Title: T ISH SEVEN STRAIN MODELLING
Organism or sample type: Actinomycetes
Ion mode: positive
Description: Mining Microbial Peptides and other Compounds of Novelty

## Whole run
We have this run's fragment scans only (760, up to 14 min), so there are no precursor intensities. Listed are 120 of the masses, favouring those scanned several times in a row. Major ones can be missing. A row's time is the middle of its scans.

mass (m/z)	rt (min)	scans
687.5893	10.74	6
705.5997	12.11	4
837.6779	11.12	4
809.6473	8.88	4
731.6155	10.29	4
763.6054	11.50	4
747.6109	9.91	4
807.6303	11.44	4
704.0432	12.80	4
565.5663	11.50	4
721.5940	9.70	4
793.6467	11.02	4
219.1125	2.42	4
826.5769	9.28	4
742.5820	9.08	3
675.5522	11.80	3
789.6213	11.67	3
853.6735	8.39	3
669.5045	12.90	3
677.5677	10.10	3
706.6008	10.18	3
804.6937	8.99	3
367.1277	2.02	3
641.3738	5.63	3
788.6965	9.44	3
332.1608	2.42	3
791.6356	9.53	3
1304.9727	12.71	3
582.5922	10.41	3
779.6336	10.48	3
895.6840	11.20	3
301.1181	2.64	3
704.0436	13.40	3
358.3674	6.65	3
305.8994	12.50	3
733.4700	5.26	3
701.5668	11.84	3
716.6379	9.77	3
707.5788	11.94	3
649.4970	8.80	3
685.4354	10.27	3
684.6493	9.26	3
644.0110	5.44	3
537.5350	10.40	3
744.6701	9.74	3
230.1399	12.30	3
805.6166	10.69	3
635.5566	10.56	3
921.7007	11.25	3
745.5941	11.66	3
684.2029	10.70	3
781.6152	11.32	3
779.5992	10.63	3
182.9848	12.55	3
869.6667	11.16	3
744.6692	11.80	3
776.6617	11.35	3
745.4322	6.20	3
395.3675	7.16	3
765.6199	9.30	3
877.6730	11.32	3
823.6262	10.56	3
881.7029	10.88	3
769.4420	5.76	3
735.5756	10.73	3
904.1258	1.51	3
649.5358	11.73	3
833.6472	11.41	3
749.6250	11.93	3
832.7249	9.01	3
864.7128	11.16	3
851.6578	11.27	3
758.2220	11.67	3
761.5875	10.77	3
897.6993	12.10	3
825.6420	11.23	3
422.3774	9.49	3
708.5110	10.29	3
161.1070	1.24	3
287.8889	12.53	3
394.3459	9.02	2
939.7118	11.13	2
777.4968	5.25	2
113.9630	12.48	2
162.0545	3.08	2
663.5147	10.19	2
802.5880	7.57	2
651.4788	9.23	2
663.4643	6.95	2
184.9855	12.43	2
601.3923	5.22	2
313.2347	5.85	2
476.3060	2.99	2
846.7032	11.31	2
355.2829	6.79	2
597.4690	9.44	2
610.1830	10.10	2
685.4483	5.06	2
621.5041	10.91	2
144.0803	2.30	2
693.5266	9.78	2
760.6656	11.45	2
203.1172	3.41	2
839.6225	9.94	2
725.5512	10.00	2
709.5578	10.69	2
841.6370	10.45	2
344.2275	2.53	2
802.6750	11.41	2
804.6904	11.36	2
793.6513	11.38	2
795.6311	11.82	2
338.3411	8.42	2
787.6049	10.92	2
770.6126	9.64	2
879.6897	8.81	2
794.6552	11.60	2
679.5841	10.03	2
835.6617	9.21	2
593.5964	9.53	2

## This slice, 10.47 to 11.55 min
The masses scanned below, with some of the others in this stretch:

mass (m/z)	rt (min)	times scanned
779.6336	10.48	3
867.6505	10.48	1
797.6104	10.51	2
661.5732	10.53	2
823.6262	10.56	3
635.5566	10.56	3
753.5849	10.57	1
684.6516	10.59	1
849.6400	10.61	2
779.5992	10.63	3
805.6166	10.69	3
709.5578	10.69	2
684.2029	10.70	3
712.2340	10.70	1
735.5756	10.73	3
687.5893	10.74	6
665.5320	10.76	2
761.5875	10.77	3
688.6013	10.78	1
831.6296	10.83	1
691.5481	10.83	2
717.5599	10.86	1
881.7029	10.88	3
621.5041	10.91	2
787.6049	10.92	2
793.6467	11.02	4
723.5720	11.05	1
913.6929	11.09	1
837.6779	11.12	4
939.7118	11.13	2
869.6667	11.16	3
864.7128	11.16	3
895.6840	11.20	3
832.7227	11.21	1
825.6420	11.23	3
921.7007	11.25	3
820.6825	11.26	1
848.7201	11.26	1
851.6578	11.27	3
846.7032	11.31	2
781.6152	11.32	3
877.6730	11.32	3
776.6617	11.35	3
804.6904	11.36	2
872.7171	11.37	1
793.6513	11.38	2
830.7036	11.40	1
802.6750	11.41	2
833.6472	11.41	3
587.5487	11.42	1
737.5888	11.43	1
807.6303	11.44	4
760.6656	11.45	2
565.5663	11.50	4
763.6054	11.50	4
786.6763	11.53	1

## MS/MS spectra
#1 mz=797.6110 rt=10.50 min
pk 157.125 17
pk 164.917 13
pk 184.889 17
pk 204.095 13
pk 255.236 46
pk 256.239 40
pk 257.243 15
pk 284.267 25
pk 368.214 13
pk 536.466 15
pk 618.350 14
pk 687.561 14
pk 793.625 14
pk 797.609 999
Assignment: Ion formula probably C44H86NaO10+. This ion alone may not settle the call.

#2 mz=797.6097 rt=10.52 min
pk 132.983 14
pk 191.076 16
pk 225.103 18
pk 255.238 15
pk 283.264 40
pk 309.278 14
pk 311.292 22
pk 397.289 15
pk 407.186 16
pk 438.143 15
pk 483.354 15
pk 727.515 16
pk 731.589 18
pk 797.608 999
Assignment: Ion formula probably C44H86NaO10+. This ion alone may not settle the call.

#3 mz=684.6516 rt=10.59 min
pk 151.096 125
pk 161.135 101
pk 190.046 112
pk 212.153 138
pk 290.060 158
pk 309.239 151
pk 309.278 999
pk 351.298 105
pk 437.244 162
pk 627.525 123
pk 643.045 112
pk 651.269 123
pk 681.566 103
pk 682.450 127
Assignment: Ion formula probably C42H86NO5+. This scan alone may not settle the call. Much of the strong signal is not assigned to this ion.

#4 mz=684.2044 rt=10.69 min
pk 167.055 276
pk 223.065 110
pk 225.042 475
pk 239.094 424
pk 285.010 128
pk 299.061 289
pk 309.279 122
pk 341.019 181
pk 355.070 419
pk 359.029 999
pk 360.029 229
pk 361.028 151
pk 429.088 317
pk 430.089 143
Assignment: Likely siloxane background ion. Confidence 0.95.

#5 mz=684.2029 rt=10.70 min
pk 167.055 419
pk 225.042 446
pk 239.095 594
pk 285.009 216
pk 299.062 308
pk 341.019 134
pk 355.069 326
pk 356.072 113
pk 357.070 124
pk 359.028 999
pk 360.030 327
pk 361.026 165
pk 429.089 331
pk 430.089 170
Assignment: Likely siloxane background ion. Confidence 0.95.

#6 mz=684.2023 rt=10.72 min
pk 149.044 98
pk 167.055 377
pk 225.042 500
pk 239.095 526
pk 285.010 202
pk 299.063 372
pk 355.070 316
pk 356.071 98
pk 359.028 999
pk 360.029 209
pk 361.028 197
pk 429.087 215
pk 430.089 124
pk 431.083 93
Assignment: Likely siloxane background ion. Confidence 0.95.

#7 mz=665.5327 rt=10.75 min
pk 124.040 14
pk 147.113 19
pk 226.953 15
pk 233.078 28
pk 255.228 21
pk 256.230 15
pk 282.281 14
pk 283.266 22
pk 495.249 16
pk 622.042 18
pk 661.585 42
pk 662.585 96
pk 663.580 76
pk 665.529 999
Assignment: Likely inorganic or metal-containing ion. This scan alone may not settle the call. Confidence 0.78.

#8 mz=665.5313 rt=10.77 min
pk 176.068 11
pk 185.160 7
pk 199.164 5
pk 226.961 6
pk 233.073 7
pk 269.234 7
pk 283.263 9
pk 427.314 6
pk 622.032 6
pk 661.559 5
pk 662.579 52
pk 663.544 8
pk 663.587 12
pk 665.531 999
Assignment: Likely inorganic or metal-containing ion. This scan alone may not settle the call. Confidence 0.78.

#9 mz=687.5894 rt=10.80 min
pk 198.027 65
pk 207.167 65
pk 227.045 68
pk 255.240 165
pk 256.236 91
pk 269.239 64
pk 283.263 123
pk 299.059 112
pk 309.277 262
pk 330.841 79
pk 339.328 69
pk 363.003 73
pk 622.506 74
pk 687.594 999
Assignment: No confident match or formula.

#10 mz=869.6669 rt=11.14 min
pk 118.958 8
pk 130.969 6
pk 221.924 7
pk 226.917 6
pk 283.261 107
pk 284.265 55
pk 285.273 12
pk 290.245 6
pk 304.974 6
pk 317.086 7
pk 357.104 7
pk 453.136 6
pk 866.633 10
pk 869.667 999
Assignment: Ion formula probably C55H90NaO6+.
Assigned peaks:
- 869.667: C55H90NaO6+ (precursor)
- 283.261: C18H35O2+

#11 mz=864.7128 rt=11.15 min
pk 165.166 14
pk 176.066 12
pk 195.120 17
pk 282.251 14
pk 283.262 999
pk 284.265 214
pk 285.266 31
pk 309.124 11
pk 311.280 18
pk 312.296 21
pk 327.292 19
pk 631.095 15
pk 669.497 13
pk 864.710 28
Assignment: Ion formula probably C55H94NO6+.
Assigned peaks:
- 864.710: C55H94NO6+ (precursor)
- 283.262: C18H35O2+

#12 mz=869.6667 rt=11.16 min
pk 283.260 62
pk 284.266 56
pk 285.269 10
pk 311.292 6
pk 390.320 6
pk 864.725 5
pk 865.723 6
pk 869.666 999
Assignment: Ion formula probably C55H90NaO6+. This ion alone may not settle the call.

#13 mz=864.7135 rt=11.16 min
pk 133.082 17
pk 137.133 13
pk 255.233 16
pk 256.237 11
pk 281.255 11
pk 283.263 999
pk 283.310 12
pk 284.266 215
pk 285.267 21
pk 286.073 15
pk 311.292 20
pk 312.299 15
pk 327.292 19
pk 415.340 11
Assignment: Ion formula probably C55H94NO6+.
Assigned peaks:
- 283.263: C18H35O2+

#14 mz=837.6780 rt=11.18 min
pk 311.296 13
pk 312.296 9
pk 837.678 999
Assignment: Ion formula probably C48H94NaO9+. Confidence 0.62.
Possible structures for C48H94O9 [M+Na]+ (probability):
- CCCCCCCCCCCCCCCCCC(=O)OCCOCCOCCOCCOCCOCCOC(=O)CCCCCCCCCCCCCCCCC, p=49%
- other, p=51%
Assigned peaks:
- 837.678: C48H94NaO9+ (precursor)
- 311.296: C20H39O2+

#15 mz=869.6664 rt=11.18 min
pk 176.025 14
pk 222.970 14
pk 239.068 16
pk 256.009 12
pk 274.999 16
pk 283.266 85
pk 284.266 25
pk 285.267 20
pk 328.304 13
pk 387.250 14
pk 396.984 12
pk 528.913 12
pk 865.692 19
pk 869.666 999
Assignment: Ion formula probably C55H90NaO6+. This ion alone may not settle the call.

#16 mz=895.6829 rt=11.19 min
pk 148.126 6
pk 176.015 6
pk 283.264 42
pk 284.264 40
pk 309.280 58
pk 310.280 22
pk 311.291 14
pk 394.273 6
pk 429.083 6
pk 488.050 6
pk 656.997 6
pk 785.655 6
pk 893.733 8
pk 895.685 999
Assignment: Ion formula probably C50H96NaO11+. This ion alone may not settle the call. Confidence 0.67.
Assigned peaks:
- 895.685: C50H96NaO11+ (precursor)
- 785.655: C48H90NaO6+
- 311.291: C20H39O2+
- 309.280: C20H37O2+
- 283.264: C18H35O2+

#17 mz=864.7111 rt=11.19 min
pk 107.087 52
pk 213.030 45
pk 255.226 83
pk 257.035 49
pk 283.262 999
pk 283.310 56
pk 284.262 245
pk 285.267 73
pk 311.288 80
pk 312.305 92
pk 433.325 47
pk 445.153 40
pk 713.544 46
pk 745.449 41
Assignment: Ion formula probably C55H94NO6+.
Assigned peaks:
- 283.262: C18H35O2+

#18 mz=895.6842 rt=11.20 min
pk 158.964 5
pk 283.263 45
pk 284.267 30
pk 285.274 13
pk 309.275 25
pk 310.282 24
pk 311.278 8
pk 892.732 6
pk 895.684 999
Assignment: Ion formula probably C50H96NaO11+. This ion alone may not settle the call.

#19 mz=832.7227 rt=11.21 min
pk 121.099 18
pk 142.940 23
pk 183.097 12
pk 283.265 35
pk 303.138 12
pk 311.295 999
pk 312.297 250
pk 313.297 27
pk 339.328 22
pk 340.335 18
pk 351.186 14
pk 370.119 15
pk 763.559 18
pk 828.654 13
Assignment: [M+NH4]+ of C48H94O9; a weak lead is CCCCCCCCCCCCCCCCCC(=O)OCCOCCOCCOCCOCCOCCOC(=O)CCCCCCCCCCCCCCCCC or something close to it. Confidence 0.50.
Assigned peaks:
- 311.295: C20H39O2+

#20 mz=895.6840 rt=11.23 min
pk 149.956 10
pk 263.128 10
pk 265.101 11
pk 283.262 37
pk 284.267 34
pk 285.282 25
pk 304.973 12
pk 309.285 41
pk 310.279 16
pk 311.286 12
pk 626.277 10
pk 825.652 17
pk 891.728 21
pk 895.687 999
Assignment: Ion formula probably C50H96NaO11+. This ion alone may not settle the call.

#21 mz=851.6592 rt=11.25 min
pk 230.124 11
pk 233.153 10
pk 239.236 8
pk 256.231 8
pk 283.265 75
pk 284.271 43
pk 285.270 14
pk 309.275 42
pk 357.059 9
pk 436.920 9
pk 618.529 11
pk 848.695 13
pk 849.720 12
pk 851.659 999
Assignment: Ion formula probably C48H92NaO10+. This ion alone may not settle the call.

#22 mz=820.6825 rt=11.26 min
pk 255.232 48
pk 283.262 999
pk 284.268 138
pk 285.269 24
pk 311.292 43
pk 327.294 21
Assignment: [M+NH4]+ of C46H90O10; a weak lead is CCCCCCCCCCCCCCCC(=O)OCCOCCOCCOCCOCCOCCOCCOC(=O)CCCCCCCCCCCCCCC or something close to it. Confidence 0.54.
Assigned peaks:
- 311.292: C20H39O2+
- 283.262: C18H35O2+
- 255.232: C16H31O2+

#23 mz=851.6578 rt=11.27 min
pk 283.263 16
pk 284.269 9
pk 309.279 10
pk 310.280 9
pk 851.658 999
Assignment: C48H92NaO10+; most likely C48H92O10 as [M+Na]+. No structure assigned. Confidence 0.84. Likely class: Glycerolipids. This ion alone may not settle the call.
Assigned peaks:
- 851.658: C48H92NaO10+ (precursor)
- 309.279: C20H37O2+
- 283.263: C18H35O2+

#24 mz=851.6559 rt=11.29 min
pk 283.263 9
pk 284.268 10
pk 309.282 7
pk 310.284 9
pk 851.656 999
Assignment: C48H92NaO10+; most likely C48H92O10 as [M+Na]+. No structure assigned. Confidence 0.84. Likely class: Glycerolipids. This ion alone may not settle the call.
Assigned peaks:
- 851.656: C48H92NaO10+ (precursor)
- 283.263: C18H35O2+

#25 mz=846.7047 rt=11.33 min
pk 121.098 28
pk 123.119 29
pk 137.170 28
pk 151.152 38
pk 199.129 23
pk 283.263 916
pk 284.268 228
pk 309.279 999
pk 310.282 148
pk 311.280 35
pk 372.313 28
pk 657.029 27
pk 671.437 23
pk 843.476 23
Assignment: Elutes with scan 23, and together they fit one molecule, C48H92O10, as [M+Na]+ there and [M+NH4]+ here. That would make the ion C48H96NO10+.
Possible structures for C48H92O10 [M+NH4]+ (probability):
- CCCCCCCCC=CCCCCCCCC(=O)OCCOCCOCCOCCOCCOCCOCCOC(=O)CCCCCCCCCCCCCCC (in silico), p=22%
- other, p=78%
Assigned peaks:
- 309.279: C20H37O2+
- 283.263: C18H35O2+

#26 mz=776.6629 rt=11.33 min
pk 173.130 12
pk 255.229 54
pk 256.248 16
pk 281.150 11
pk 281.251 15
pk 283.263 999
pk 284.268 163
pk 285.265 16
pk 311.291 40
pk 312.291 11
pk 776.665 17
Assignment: Ion formula probably C44H90NO9+. Confidence 0.66.
Possible structures for C44H86O9 [M+NH4]+ (probability):
- CCCCCCCCCCCCCCCC(=O)OCCOCCOCCOCCOCCOCCOC(=O)CCCCCCCCCCCCCCC, p=45%
- other, p=55%
Assigned peaks:
- 776.665: C44H90NO9+ (precursor)
- 283.263: C18H35O2+
- 255.229: C16H31O2+

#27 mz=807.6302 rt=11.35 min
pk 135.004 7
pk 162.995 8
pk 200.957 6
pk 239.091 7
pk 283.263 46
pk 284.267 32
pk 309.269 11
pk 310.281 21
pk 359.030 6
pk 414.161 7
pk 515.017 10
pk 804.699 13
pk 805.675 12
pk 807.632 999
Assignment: Ion formula probably C46H88NaO9+. This ion alone may not settle the call.

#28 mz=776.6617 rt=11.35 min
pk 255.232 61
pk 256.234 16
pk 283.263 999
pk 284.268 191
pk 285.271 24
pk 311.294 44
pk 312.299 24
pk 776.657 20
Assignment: Ion formula probably C44H90NO9+. Confidence 0.66.
Possible structures for C44H86O9 [M+NH4]+ (probability):
- CCCCCCCCCCCCCCCC(=O)OCCOCCOCCOCCOCCOCCOC(=O)CCCCCCCCCCCCCCC, p=45%
- other, p=55%
Assigned peaks:
- 776.657: C44H90NO9+ (precursor)
- 311.294: C20H39O2+
- 283.263: C18H35O2+
- 255.232: C16H31O2+

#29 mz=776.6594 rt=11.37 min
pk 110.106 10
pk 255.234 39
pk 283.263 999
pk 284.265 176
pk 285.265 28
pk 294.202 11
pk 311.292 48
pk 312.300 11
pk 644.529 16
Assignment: Ion formula probably C44H90NO9+. Confidence 0.66.
Possible structures for C44H86O9 [M+NH4]+ (probability):
- CCCCCCCCCCCCCCCC(=O)OCCOCCOCCOCCOCCOCCOC(=O)CCCCCCCCCCCCCCC, p=45%
- other, p=55%
Assigned peaks:
- 311.292: C20H39O2+
- 283.263: C18H35O2+

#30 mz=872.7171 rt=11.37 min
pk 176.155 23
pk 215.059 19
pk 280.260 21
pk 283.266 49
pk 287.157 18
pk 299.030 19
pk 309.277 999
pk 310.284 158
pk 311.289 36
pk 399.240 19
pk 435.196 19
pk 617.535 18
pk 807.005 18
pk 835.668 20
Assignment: [M+NH4]+ of C50H94O10; probably CCCCCCCCC=CCCCCCCCC(=O)OCCOCCOCCOCCOCCOCCOCCOC(=O)CCCCCCCC=CCCCCCCCC or a near isomer. Confidence 0.75.
Assigned peaks:
- 309.277: C20H37O2+

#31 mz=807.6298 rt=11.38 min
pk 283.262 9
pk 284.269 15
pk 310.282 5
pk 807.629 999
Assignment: Ion formula probably C46H88NaO9+. This ion alone may not settle the call. Confidence 0.69.
Assigned peaks:
- 807.629: C46H88NaO9+ (precursor)
- 283.262: C18H35O2+

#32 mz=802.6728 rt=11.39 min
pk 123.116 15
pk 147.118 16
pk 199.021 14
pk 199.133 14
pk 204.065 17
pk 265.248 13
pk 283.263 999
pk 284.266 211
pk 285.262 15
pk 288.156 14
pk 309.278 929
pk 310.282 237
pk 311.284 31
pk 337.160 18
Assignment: C46H92NO9+; most likely C46H88O9 as [M+NH4]+. No structure assigned. Confidence 0.71.
Possible structures for C46H88O9 [M+NH4]+ (probability):
- CCCCCCCCC=CCCCCCCCC(=O)OCCOCCOCCOCCOCCOCCOC(=O)CCCCCCCCCCCCCCC (in silico), p=19%
- other, p=81%
Assigned peaks:
- 309.278: C20H37O2+
- 283.263: C18H35O2+

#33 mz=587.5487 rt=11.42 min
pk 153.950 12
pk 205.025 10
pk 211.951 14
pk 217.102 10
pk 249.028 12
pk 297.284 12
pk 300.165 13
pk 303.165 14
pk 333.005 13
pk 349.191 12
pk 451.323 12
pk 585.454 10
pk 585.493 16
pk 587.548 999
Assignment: Composition C36H72N2NaO2+; not identified further. This ion alone may not settle the call.

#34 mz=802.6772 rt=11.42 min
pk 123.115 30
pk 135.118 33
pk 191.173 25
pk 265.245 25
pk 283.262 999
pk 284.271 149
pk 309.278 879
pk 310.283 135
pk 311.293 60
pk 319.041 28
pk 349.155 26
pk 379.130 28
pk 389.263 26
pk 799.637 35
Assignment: Ion formula probably C46H92NO9+. Confidence 0.71.
Possible structures for C46H88O9 [M+NH4]+ (probability):
- CCCCCCCCC=CCCCCCCCC(=O)OCCOCCOCCOCCOCCOCCOC(=O)CCCCCCCCCCCCCCC (in silico), p=19%
- other, p=81%
Assigned peaks:
- 311.293: C20H39O2+
- 309.278: C20H37O2+
- 283.262: C18H35O2+

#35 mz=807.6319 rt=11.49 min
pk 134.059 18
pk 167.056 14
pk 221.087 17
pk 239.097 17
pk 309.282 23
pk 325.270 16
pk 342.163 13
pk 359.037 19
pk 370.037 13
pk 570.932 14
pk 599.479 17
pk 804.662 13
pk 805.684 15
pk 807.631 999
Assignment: Comes out with scan 32, and the two masses fit one molecule, C46H88O9, as [M+NH4]+ there and [M+Na]+ here. So this ion is probably C46H88NaO9+.

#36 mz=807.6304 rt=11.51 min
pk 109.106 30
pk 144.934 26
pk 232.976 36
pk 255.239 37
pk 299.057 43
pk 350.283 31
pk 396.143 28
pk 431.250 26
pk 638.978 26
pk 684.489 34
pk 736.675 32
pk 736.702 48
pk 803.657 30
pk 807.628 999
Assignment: Elutes with scan 32, and together they fit one molecule, C46H88O9, as [M+NH4]+ there and [M+Na]+ here. So this ion is probably C46H88NaO9+.

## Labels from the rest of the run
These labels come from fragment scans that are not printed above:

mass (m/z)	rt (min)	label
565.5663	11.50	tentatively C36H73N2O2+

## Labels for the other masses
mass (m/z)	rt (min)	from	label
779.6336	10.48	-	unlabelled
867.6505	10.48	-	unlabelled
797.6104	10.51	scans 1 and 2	tentatively C44H86NaO10+
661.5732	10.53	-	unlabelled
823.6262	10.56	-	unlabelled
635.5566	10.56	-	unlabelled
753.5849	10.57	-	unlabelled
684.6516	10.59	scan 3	tentatively C42H86NO5+ (the spectrum may be mixed)
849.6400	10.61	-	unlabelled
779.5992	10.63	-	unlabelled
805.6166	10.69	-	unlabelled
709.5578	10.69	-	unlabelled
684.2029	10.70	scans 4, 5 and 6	probably a siloxane background ion
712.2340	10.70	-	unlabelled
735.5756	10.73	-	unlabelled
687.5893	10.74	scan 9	unlabelled
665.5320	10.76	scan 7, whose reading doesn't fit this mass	unlabelled
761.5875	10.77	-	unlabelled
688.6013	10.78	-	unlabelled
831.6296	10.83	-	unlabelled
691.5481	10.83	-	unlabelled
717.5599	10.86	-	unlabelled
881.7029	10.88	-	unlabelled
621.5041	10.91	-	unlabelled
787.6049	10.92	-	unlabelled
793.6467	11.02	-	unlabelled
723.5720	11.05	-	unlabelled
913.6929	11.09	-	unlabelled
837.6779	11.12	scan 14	tentatively C48H94NaO9+
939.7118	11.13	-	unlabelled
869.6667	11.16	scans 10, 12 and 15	tentatively C55H90NaO6+
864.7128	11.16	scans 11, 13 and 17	tentatively C55H94NO6+
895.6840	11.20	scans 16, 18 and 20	tentatively C50H96NaO11+
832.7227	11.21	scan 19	tentatively CCCCCCCCCCCCCCCCCC(=O)OCCOCCOCCOCCOCCOCCOC(=O)CCCCCCCCCCCCCCCCC or an isomer, C48H94O9 [M+NH4]+, usually a lab contaminant
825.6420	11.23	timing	probably [M+Na]+ of the molecule that gives 820.6825 (C46H90O10), usually a lab contaminant
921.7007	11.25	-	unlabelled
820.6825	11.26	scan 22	tentatively CCCCCCCCCCCCCCCC(=O)OCCOCCOCCOCCOCCOCCOCCOC(=O)CCCCCCCCCCCCCCC or an isomer, C46H90O10 [M+NH4]+, usually a lab contaminant
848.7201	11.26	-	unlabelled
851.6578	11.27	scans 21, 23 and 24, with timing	probably [M+Na]+ of the molecule that gives 846.7032 (C48H92O10)
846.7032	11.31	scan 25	probably C48H92O10 [M+NH4]+
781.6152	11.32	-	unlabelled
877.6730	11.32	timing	probably [M+Na]+ of the molecule that gives 872.7171 (C50H94O10), usually a lab contaminant
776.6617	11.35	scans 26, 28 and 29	tentatively C44H90NO9+
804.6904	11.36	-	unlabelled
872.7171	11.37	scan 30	likely CCCCCCCCC=CCCCCCCCC(=O)OCCOCCOCCOCCOCCOCCOCCOC(=O)CCCCCCCC=CCCCCCCCC or an isomer, C50H94O10 [M+NH4]+, usually a lab contaminant
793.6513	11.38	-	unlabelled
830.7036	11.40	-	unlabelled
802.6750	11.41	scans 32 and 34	probably C46H88O9 [M+NH4]+
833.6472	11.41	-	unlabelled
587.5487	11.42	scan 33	probably C36H72N2NaO2+
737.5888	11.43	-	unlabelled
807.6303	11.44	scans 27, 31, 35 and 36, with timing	probably [M+Na]+ of the molecule that gives 802.6750 (C46H88O9)
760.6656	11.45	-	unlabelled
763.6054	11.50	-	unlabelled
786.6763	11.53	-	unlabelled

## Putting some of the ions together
- At 11.26 min, 2 masses probably come from one molecule, tentatively CCCCCCCCCCCCCCCC(=O)OCCOCCOCCOCCOCCOCCOCCOC(=O)CCCCCCCCCCCCCCC or an isomer (C46H90O10), usually a lab contaminant: 820.6825 [M+NH4]+ and 825.6420 [M+Na]+.
- At 11.31 min, 2 masses probably come from one molecule, C48H92O10: 846.7032 [M+NH4]+ and 851.6578 [M+Na]+.
- At 11.37 min, 2 masses probably come from one molecule, likely CCCCCCCCC=CCCCCCCCC(=O)OCCOCCOCCOCCOCCOCCOCCOC(=O)CCCCCCCC=CCCCCCCCC or an isomer (C50H94O10), usually a lab contaminant: 872.7171 [M+NH4]+ and 877.6730 [M+Na]+.
- At 11.41 min, 2 masses probably come from one molecule, C46H88O9: 802.6750 [M+NH4]+ and 807.6303 [M+Na]+.